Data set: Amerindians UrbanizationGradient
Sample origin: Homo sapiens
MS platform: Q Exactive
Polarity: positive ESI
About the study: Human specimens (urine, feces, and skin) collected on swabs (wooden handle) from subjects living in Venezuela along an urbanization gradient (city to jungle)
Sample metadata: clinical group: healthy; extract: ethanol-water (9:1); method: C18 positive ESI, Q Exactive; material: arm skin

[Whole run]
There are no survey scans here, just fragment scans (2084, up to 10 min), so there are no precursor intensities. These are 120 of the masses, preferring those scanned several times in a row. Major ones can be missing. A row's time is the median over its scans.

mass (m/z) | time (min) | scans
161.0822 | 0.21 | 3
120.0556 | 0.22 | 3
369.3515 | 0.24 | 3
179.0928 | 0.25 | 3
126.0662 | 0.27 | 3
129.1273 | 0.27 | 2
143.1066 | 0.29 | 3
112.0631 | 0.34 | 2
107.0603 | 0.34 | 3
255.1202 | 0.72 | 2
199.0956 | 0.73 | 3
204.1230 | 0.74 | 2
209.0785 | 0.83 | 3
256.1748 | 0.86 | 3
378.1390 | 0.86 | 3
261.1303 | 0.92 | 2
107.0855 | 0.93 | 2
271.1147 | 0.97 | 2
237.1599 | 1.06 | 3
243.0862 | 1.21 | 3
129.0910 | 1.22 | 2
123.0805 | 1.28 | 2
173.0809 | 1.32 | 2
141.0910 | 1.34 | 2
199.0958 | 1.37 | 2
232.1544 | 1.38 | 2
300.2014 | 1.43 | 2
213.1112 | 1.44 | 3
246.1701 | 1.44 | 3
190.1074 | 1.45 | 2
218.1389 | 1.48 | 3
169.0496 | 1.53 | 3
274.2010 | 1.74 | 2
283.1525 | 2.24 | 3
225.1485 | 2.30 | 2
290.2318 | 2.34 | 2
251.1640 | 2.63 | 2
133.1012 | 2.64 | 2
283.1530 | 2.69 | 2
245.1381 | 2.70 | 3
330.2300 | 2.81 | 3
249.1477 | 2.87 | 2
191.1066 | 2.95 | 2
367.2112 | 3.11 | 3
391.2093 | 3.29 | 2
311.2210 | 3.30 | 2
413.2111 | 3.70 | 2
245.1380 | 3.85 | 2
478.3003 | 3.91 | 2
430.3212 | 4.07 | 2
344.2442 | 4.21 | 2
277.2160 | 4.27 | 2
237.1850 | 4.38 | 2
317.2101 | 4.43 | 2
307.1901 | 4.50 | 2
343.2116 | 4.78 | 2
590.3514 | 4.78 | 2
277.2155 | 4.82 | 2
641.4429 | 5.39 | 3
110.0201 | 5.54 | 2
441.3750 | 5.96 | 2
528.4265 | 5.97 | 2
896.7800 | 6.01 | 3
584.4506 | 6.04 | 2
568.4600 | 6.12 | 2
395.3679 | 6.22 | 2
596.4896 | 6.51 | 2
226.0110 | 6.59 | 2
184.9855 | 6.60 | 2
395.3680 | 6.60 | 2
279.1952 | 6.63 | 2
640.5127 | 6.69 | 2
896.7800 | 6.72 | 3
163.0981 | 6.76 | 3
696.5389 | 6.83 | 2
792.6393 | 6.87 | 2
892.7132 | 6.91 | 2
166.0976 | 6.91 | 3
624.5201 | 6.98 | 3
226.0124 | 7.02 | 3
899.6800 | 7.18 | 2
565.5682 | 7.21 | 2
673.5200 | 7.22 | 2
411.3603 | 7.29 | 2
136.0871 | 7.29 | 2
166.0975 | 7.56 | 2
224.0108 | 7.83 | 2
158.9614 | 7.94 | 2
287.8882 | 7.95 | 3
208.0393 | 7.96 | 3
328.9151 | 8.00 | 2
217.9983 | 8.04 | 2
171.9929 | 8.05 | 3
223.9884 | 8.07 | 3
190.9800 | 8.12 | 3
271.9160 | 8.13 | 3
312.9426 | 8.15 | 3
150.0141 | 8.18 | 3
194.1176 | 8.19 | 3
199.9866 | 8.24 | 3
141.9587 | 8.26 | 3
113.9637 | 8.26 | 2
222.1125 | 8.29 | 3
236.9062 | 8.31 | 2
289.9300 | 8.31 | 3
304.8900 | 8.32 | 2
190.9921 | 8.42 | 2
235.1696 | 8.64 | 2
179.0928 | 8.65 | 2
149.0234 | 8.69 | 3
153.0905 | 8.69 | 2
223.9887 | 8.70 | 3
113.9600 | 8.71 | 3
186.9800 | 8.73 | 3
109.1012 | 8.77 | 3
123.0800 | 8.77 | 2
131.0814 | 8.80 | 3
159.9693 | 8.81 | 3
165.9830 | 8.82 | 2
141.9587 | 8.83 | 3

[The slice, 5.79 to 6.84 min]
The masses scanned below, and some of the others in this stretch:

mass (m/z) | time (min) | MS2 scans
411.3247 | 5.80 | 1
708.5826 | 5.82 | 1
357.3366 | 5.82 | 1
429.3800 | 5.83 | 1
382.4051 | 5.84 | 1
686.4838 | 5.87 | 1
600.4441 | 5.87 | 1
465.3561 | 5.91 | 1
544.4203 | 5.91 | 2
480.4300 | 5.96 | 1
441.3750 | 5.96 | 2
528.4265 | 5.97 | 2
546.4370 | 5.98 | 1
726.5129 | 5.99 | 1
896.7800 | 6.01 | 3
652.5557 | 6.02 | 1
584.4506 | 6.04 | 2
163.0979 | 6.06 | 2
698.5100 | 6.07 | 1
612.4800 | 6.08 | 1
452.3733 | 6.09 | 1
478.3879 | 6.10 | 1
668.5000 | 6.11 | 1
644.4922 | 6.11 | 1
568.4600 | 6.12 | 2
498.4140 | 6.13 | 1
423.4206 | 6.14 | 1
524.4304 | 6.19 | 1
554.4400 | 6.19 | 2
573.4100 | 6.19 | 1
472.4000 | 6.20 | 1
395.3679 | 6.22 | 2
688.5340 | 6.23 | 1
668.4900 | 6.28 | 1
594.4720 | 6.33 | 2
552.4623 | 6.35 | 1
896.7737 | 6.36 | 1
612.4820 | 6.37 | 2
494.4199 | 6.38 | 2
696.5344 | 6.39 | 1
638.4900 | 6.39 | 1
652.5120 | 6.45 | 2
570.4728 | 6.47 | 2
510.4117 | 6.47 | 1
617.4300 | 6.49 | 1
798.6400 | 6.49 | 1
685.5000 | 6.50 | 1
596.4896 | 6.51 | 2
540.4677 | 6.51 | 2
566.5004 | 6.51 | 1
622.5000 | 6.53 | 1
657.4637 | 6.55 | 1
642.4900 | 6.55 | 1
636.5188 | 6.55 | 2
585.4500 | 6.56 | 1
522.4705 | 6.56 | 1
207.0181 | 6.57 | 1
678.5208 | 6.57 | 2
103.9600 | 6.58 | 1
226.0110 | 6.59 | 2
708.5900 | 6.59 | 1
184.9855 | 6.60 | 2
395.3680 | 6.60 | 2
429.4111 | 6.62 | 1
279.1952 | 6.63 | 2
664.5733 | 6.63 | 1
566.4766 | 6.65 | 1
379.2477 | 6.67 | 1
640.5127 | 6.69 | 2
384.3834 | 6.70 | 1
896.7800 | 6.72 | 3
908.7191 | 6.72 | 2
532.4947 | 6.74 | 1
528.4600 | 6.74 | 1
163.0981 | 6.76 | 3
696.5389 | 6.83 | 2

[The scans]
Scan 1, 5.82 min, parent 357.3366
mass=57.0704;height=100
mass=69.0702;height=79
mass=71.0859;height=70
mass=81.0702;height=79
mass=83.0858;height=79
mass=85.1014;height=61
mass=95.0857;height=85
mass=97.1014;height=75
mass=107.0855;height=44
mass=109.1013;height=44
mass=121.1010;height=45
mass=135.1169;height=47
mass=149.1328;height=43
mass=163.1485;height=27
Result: Likely formula C22H44O3 ([M+H]+, ion C22H45O3+).
Assigned peaks:
57.0704 C4H9+
69.0702 C5H9+
71.0859 C5H11+
81.0702 C6H9+
83.0858 C6H11+
85.1014 C6H13+
95.0857 C7H11+
97.1014 C7H13+
107.0855 C8H11+
109.1013 C8H13+
135.1169 C10H15+
149.1328 C11H17+
163.1485 C12H19+

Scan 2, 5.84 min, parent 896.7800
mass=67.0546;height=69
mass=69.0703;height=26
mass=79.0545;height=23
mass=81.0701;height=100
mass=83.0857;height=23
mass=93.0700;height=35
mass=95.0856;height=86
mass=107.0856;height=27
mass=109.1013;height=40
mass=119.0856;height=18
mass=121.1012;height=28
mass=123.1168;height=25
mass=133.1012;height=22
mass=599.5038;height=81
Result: Fragments with one fitting formula: 123.1168 C9H15+, 119.0856 C9H11+, 109.1013 C8H13+, 107.0856 C8H11+, 95.0856 C7H11+, 93.0700 C7H9+, 83.0857 C6H11+, 81.0701 C6H9+, 79.0545 C6H7+, 69.0703 C5H9+, 67.0546 C5H7+. No formula scored well. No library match.

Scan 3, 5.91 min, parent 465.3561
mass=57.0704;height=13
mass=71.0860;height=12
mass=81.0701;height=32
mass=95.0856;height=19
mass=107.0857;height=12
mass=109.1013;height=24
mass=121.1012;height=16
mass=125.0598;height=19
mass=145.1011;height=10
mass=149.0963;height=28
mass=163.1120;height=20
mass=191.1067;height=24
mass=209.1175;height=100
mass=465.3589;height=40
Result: Ion formula probably C28H49O5+. Possibly formed in the source.
Assigned peaks:
57.0704 C4H9+
71.0860 C5H11+
81.0701 C6H9+
95.0856 C7H11+
107.0857 C8H11+
109.1013 C8H13+
125.0598 C7H9O2+
145.1011 C11H13+
149.0963 C10H13O+
163.1120 C11H15O+
191.1067 C12H15O2+
209.1175 C12H17O3+
465.3589 precursor

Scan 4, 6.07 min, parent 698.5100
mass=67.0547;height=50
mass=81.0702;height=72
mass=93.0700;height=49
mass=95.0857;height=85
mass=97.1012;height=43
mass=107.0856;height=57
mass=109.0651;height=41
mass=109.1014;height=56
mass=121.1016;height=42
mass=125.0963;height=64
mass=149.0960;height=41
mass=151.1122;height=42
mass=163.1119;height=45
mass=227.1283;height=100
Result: Candidate ion formulas, none certain: C39H73NO7P+, score 0.55. The first would be C39H72NO7P as [M+H]+. If C39H73NO7P+: assigned ions: 227.1283 C12H19O4+, 163.1119 C11H15O+, 151.1122 C10H15O+, 149.0960 C10H13O+, 109.1014 C8H13+, 109.0651 C7H9O+, 107.0856 C8H11+, 97.1012 C7H13+, 95.0857 C7H11+, 93.0700 C7H9+, 81.0702 C6H9+, 67.0547 C5H7+. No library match.

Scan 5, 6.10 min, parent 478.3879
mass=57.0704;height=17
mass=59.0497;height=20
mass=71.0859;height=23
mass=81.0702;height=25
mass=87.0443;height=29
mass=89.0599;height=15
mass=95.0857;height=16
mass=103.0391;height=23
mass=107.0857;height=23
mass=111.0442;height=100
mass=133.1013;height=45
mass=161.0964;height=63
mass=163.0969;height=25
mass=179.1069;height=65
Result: Likely formula C29H48O4 ([M+NH4]+, ion C29H52NO4+).
Assigned peaks:
57.0704 C4H9+
59.0497 C3H7O+
71.0859 C5H11+
81.0702 C6H9+
87.0443 C4H7O2+
95.0857 C7H11+
103.0391 C4H7O3+
107.0857 C8H11+
111.0442 C6H7O2+
161.0964 C11H13O+
163.0969 C7H15O4+
179.1069 C11H15O2+

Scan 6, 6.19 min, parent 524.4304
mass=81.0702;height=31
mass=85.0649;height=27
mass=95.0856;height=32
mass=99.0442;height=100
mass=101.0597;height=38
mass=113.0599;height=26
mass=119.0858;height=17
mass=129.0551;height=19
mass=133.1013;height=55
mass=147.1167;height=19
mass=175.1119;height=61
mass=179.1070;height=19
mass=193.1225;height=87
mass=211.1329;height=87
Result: Ion formula probably C31H58NO5+.
Assigned peaks:
81.0702 C6H9+
85.0649 C5H9O+
95.0856 C7H11+
99.0442 C5H7O2+
101.0597 C5H9O2+
113.0599 C6H9O2+
119.0858 C9H11+
129.0551 C6H9O3+
147.1167 C11H15+
175.1119 C12H15O+
179.1070 C11H15O2+
193.1225 C12H17O2+
211.1329 C12H19O3+

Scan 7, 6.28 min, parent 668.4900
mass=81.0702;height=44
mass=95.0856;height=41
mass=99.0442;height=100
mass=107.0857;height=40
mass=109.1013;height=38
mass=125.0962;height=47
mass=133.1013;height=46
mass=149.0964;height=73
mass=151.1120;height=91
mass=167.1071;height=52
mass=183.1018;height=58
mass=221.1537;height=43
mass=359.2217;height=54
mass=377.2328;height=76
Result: Fragments with one fitting formula: 151.1120 C10H15O+, 149.0964 C10H13O+, 109.1013 C8H13+, 107.0857 C8H11+, 99.0442 C5H7O2+, 95.0856 C7H11+, 81.0702 C6H9+. Candidate ion formulas, none certain: C41H66NO6+, score 0.38. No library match.

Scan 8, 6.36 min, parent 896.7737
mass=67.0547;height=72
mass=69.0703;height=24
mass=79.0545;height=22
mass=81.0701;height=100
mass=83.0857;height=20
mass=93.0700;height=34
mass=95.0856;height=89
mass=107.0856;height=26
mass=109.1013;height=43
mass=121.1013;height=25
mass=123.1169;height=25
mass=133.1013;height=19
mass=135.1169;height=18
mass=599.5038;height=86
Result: triacylglycerol; TG 54:6; C57H98O6; [M+NH4]+.
Assigned peaks:
67.0547 C5H7+
69.0703 C5H9+
79.0545 C6H7+
81.0701 C6H9+
83.0857 C6H11+
93.0700 C7H9+
95.0856 C7H11+
107.0856 C8H11+
109.1013 C8H13+
123.1169 C9H15+
135.1169 C10H15+
599.5038 C39H67O4+

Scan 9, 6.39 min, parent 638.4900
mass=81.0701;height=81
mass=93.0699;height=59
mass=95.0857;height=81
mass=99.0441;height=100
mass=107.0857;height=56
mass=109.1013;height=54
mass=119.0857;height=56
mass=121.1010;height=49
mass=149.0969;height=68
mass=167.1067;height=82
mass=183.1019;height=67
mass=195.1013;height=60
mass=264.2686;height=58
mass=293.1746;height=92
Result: Fragments with one fitting formula: 149.0969 C10H13O+, 119.0857 C9H11+, 109.1013 C8H13+, 107.0857 C8H11+, 95.0857 C7H11+, 93.0699 C7H9+, 81.0701 C6H9+. Candidate ion formulas, none certain: C37H69NO5P+, score 0.23. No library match.

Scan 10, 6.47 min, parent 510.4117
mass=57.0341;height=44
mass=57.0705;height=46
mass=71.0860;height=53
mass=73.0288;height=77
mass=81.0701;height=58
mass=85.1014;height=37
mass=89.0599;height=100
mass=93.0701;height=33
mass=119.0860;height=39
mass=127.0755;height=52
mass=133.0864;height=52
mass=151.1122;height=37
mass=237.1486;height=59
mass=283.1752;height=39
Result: Fragments with one fitting formula: 151.1122 C10H15O+, 127.0755 C7H11O2+, 119.0860 C9H11+, 93.0701 C7H9+, 89.0599 C4H9O2+, 85.1014 C6H13+, 81.0701 C6H9+, 73.0288 C3H5O2+, 71.0860 C5H11+, 57.0705 C4H9+, 57.0341 C3H5O+. No formula scored well. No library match.

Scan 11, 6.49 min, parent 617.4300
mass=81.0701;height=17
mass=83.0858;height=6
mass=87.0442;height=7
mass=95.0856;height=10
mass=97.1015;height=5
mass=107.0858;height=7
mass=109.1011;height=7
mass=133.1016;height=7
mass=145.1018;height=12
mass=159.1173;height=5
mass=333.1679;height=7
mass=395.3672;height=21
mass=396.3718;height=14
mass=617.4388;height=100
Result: Fragments with one fitting formula: 159.1173 C12H15+, 145.1018 C11H13+, 109.1011 C8H13+, 107.0858 C8H11+, 97.1015 C7H13+, 95.0856 C7H11+, 87.0442 C4H7O2+, 83.0858 C6H11+, 81.0701 C6H9+. No formula scored well. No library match.

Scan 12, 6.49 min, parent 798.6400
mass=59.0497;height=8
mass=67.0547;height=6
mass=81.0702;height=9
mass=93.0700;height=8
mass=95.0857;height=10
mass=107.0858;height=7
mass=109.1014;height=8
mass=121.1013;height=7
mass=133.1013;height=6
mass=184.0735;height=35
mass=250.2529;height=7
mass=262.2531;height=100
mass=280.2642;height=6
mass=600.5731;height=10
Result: Fragments with one fitting formula: 109.1014 C8H13+, 107.0858 C8H11+, 95.0857 C7H11+, 93.0700 C7H9+, 81.0702 C6H9+, 67.0547 C5H7+, 59.0497 C3H7O+. No formula scored well. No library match.

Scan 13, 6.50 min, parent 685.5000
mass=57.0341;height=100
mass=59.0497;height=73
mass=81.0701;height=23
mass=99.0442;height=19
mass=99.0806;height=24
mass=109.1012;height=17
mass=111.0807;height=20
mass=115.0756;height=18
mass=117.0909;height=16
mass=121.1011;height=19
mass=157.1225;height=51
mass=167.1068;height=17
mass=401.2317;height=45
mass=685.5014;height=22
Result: Fragments with one fitting formula: 157.1225 C9H17O2+, 115.0756 C6H11O2+, 111.0807 C7H11O+, 109.1012 C8H13+, 99.0806 C6H11O+, 99.0442 C5H7O2+, 81.0701 C6H9+, 59.0497 C3H7O+, 57.0341 C3H5O+. Candidate ion formulas, none certain: C42H69O7+, score 0.21. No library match.

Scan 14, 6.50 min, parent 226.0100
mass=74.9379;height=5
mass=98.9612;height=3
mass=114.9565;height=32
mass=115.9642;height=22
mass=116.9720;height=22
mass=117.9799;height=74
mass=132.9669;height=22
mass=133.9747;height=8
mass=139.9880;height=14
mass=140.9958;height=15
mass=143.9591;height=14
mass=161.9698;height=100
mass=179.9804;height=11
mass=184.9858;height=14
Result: Reads as inorganic or metal-containing ion.

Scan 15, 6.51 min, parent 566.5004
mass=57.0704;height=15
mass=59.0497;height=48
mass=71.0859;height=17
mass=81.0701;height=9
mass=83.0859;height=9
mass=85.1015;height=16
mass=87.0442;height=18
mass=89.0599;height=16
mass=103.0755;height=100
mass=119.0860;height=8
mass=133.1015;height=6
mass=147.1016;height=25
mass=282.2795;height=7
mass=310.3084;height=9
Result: Ion formula probably C31H68NO7+.
Ranked candidates for C31H64O7 [M+NH4]+:
28% CCCCCCCCCCCCCCCCCCOCCOCCOCCOCCOCCOCCOC
72% none of these
Assigned peaks:
57.0704 C4H9+
59.0497 C3H7O+
71.0859 C5H11+
81.0701 C6H9+
83.0859 C6H11+
85.1015 C6H13+
87.0442 C4H7O2+
103.0755 C5H11O2+
119.0860 C9H11+
147.1016 C7H15O3+
282.2795 C18H36NO+

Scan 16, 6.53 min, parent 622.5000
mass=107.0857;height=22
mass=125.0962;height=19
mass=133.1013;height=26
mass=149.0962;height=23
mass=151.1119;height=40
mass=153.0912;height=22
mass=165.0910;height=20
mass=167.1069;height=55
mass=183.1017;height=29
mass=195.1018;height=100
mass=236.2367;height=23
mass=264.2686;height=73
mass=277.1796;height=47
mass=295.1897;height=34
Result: Fragments with one fitting formula: 151.1119 C10H15O+, 107.0857 C8H11+. No formula scored well. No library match.

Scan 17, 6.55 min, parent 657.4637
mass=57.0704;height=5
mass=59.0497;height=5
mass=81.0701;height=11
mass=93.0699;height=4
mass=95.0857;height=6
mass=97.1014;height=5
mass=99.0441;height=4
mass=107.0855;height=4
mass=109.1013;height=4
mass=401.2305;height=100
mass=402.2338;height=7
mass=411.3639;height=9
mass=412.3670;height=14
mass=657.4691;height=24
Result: Fragments with one fitting formula: 95.0857 C7H11+, 81.0701 C6H9+, 59.0497 C3H7O+. No formula scored well. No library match.

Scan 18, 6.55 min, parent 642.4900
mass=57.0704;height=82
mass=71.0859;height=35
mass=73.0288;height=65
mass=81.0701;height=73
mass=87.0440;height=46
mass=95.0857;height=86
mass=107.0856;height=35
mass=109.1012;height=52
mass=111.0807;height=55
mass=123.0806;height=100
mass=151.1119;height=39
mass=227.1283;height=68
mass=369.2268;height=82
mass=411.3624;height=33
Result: Ion formula probably C34H69NNaO8+. Another ion of the same compound would help confirm this.
Assigned peaks:
57.0704 C4H9+
71.0859 C5H11+
73.0288 C3H5O2+
81.0701 C6H9+
87.0440 C4H7O2+
95.0857 C7H11+
107.0856 C8H11+
109.1012 C8H13+
111.0807 C7H11O+
151.1119 C10H15O+
227.1283 C12H19O4+
369.2268 C18H34NaO6+

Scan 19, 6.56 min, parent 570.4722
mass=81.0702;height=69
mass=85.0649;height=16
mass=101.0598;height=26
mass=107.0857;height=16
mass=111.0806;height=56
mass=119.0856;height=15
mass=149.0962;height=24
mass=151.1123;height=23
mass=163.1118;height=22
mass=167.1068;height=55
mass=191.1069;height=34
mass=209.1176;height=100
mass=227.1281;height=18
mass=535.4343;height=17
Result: Likely formula C33H60O6 ([M+NH4]+, ion C33H64NO6+). Another ion of the same compound would help confirm this.
Assigned peaks:
81.0702 C6H9+
85.0649 C5H9O+
101.0598 C5H9O2+
107.0857 C8H11+
111.0806 C7H11O+
119.0856 C9H11+
149.0962 C10H13O+
151.1123 C10H15O+
163.1118 C11H15O+
167.1068 C10H15O2+
191.1069 C12H15O2+
209.1176 C12H17O3+
227.1281 C12H19O4+
535.4343 C33H59O5+ (loss of H2O + NH3)

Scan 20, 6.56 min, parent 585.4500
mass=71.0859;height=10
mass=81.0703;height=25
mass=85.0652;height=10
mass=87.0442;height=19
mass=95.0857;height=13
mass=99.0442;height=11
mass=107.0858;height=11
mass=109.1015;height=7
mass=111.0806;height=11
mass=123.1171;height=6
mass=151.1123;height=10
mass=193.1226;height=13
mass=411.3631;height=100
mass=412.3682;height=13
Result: Candidate ion formulas, none certain: C37H61O5+, score 0.73. If C37H61O5+: assigned ions: 411.3631 C29H47O+, 193.1226 C12H17O2+, 151.1123 C10H15O+, 123.1171 C9H15+, 111.0806 C7H11O+, 109.1015 C8H13+, 107.0858 C8H11+, 99.0442 C5H7O2+, 95.0857 C7H11+, 87.0442 C4H7O2+, 85.0652 C5H9O+, 81.0703 C6H9+, 71.0859 C5H11+. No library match.

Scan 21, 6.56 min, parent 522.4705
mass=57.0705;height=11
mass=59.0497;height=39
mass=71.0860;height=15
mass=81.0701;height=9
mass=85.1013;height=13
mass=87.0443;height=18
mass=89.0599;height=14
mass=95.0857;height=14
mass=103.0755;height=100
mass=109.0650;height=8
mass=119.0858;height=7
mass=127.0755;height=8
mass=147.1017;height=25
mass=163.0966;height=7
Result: Fragments with one fitting formula: 119.0858 C9H11+, 109.0650 C7H9O+, 103.0755 C5H11O2+, 95.0857 C7H11+, 89.0599 C4H9O2+, 87.0443 C4H7O2+, 85.1013 C6H13+, 81.0701 C6H9+, 71.0860 C5H11+, 59.0497 C3H7O+, 57.0705 C4H9+. No formula scored well. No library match.

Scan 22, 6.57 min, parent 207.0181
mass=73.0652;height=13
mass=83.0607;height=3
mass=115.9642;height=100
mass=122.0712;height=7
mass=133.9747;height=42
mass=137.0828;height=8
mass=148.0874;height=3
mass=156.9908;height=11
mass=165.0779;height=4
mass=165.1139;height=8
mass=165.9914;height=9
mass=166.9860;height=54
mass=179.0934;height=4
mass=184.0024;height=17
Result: Reads as inorganic or metal-containing ion. A better scan would help confirm this.

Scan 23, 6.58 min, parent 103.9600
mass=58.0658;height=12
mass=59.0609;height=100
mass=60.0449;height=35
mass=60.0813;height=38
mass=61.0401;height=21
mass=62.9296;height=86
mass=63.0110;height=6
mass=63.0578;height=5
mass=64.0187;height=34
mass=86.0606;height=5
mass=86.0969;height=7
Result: No formula scored well. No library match.

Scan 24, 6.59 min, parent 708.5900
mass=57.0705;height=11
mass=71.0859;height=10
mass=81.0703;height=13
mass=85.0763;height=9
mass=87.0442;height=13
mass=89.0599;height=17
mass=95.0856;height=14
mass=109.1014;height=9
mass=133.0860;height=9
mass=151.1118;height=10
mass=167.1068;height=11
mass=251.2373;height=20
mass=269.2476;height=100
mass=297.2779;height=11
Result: Fragments with one fitting formula: 109.1014 C8H13+, 95.0856 C7H11+, 89.0599 C4H9O2+, 87.0442 C4H7O2+, 85.0763 C4H9N2+, 81.0703 C6H9+, 71.0859 C5H11+, 57.0705 C4H9+. Candidate ion formulas, none certain: C39H83NO7P+, score 0.29; C46H78NO4+, score 0.12. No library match.

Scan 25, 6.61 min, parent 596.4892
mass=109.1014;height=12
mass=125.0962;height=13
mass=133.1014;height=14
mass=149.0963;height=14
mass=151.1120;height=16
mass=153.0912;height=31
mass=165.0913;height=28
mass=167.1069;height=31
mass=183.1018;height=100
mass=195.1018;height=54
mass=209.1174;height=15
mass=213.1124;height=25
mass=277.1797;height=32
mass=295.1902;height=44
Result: Likely formula C35H62O6 ([M+NH4]+, ion C35H66NO6+).
Assigned peaks:
109.1014 C8H13+
149.0963 C10H13O+
151.1120 C10H15O+
153.0912 C9H13O2+
165.0913 C10H13O2+
167.1069 C10H15O2+
183.1018 C10H15O3+
195.1018 C11H15O3+
209.1174 C12H17O3+
213.1124 C11H17O4+
277.1797 C17H25O3+
295.1902 C17H27O4+

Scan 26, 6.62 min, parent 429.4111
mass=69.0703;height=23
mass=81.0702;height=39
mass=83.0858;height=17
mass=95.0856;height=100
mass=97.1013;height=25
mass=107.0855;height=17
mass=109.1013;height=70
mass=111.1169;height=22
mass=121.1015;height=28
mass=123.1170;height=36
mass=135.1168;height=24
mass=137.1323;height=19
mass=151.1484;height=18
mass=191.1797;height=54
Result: Likely formula C30H52O ([M+H]+, ion C30H53O+).
Ranked candidates for C30H52O [M+H]+:
11% Diplopterol, CC(C)(O)C1CCC2(C)C1CCC1(C)C2CCC2C3(C)CCCC(C)(C)C3CCC21C
5% Ambrein, C=C1CCCC(C)(C)C1CCC(C)=CCCC1C(C)(O)CCC2C(C)(C)CCCC21C
5% moretan-29-ol, CC(CO)C1CCC2(C)C1CCC1(C)C2CCC2C3(C)CCCC(C)(C)C3CCC21C
79% none of these
Assigned peaks:
69.0703 C5H9+
81.0702 C6H9+
83.0858 C6H11+
95.0856 C7H11+
97.1013 C7H13+
107.0855 C8H11+
109.1013 C8H13+
111.1169 C8H15+
123.1170 C9H15+
135.1168 C10H15+
137.1323 C10H17+
151.1484 C11H19+
191.1797 C14H23+

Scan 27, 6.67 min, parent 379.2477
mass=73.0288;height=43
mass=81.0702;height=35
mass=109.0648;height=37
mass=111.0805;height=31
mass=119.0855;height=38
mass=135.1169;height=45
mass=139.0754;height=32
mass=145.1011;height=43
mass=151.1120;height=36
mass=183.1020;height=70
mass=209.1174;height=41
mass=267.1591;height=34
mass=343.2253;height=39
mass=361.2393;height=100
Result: Composition C22H35O5+; not identified further.
Assigned peaks:
73.0288 C3H5O2+
81.0702 C6H9+
109.0648 C7H9O+
111.0805 C7H11O+
119.0855 C9H11+
135.1169 C10H15+
139.0754 C8H11O2+
145.1011 C11H13+
151.1120 C10H15O+
183.1020 C10H15O3+ (loss of C12H20O2)
209.1174 C12H17O3+ (loss of C10H18O2)
267.1591 C15H23O4+ (loss of C7H12O)
343.2253 C22H31O3+ (loss of 2 H2O)
361.2393 C22H33O4+ (loss of H2O)

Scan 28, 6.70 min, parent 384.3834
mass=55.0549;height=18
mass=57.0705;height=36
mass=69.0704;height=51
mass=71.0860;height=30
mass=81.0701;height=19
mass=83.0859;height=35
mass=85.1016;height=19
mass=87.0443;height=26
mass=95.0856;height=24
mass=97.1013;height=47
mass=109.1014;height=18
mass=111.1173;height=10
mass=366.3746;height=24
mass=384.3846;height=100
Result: Likely formula C24H49NO2 ([M+H]+, ion C24H50NO2+). Class: Fatty Acyls.
Assigned peaks:
55.0549 C4H7+
57.0705 C4H9+
69.0704 C5H9+
71.0860 C5H11+
81.0701 C6H9+
83.0859 C6H11+
85.1016 C6H13+
87.0443 C4H7O2+
95.0856 C7H11+
97.1013 C7H13+
109.1014 C8H13+
111.1173 C8H15+
366.3746 C24H48NO+ (loss of H2O)
384.3846 precursor

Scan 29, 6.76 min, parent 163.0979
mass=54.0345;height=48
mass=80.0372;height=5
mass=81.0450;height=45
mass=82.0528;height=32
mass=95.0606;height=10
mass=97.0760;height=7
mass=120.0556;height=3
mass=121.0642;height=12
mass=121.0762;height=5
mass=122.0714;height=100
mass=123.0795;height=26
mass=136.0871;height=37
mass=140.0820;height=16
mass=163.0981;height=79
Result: Composition C8H11N4+; not identified further.
Assigned peaks:
54.0345 C3H4N+ (loss of C5H7N3)
81.0450 C4H5N2+ (loss of C4H6N2)
95.0606 C5H7N2+ (loss of C3H4N2)
97.0760 C5H9N2+ (loss of C3H2N2)
121.0642 C6H7N3+•
121.0762 C7H9N2+ (loss of CH2N2)
122.0714 C6H8N3+ (loss of C2H3N)
136.0871 C7H10N3+ (loss of HCN)
163.0981 precursor

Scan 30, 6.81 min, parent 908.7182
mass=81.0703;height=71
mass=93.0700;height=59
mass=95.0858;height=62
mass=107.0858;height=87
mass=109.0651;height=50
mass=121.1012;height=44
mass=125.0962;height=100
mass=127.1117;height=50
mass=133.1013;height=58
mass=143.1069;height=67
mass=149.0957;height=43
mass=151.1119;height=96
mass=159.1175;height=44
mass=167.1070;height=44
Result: Fragments with one fitting formula: 159.1175 C12H15+, 151.1119 C10H15O+, 143.1069 C8H15O2+, 109.0651 C7H9O+, 107.0858 C8H11+, 95.0858 C7H11+, 93.0700 C7H9+, 81.0703 C6H9+. No formula scored well. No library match.

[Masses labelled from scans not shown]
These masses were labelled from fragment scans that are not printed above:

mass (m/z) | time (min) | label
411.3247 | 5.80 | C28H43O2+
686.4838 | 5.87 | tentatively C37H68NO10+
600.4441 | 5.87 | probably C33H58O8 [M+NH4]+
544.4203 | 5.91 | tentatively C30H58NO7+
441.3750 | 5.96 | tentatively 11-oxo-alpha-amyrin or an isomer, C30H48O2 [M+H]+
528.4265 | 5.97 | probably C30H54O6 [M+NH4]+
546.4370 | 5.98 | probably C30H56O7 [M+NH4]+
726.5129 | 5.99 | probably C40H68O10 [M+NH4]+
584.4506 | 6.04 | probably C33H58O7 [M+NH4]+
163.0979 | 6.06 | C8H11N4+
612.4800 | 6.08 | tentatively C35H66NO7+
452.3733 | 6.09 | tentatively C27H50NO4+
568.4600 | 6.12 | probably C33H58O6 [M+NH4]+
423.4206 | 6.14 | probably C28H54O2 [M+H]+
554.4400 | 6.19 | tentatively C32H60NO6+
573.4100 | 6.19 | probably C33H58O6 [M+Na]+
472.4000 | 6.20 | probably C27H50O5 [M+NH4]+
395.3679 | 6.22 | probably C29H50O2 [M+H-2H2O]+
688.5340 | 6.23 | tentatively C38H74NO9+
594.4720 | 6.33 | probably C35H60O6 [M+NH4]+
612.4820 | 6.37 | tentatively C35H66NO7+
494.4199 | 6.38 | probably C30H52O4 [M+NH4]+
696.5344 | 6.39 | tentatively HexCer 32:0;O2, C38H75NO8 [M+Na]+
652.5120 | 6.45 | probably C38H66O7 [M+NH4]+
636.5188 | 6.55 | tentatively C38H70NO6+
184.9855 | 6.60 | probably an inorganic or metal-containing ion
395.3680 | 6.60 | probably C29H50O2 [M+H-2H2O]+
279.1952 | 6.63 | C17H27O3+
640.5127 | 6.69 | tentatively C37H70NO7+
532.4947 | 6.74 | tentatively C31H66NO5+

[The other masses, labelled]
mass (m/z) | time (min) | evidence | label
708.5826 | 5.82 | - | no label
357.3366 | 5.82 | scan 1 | probably C22H44O3 [M+H]+
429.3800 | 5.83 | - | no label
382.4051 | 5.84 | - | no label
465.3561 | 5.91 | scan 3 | tentatively C28H49O5+
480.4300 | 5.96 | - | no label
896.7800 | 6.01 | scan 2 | no label
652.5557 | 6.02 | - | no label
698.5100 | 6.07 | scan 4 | no label
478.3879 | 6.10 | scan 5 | probably C29H48O4 [M+NH4]+
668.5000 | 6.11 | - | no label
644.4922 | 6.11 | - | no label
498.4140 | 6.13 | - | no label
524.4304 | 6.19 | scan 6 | tentatively C31H58NO5+
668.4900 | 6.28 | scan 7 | no label
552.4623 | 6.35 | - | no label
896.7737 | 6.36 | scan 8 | TG 54:6, C57H98O6 [M+NH4]+
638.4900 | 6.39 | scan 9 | no label
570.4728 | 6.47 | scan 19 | probably C33H60O6 [M+NH4]+
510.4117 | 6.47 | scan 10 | no label
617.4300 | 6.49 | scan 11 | no label
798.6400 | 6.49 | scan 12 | no label
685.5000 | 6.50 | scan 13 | no label
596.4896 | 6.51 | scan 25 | probably C35H62O6 [M+NH4]+
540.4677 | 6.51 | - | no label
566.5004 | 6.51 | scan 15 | tentatively C31H68NO7+
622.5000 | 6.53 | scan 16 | no label
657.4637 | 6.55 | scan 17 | no label
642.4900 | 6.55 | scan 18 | tentatively C34H69NNaO8+
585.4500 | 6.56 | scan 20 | no label
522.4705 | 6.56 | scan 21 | no label
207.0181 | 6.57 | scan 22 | probably an inorganic or metal-containing ion
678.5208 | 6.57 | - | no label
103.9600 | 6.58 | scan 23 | no label
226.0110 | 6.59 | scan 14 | probably an inorganic or metal-containing ion
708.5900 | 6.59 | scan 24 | no label
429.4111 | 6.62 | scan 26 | probably C30H52O [M+H]+
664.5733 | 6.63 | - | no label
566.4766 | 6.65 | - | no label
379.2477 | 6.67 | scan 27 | C22H35O5+
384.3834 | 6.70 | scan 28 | probably C24H49NO2 [M+H]+
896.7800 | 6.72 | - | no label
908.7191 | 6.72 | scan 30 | no label
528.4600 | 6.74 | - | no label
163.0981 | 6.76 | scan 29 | C8H11N4+
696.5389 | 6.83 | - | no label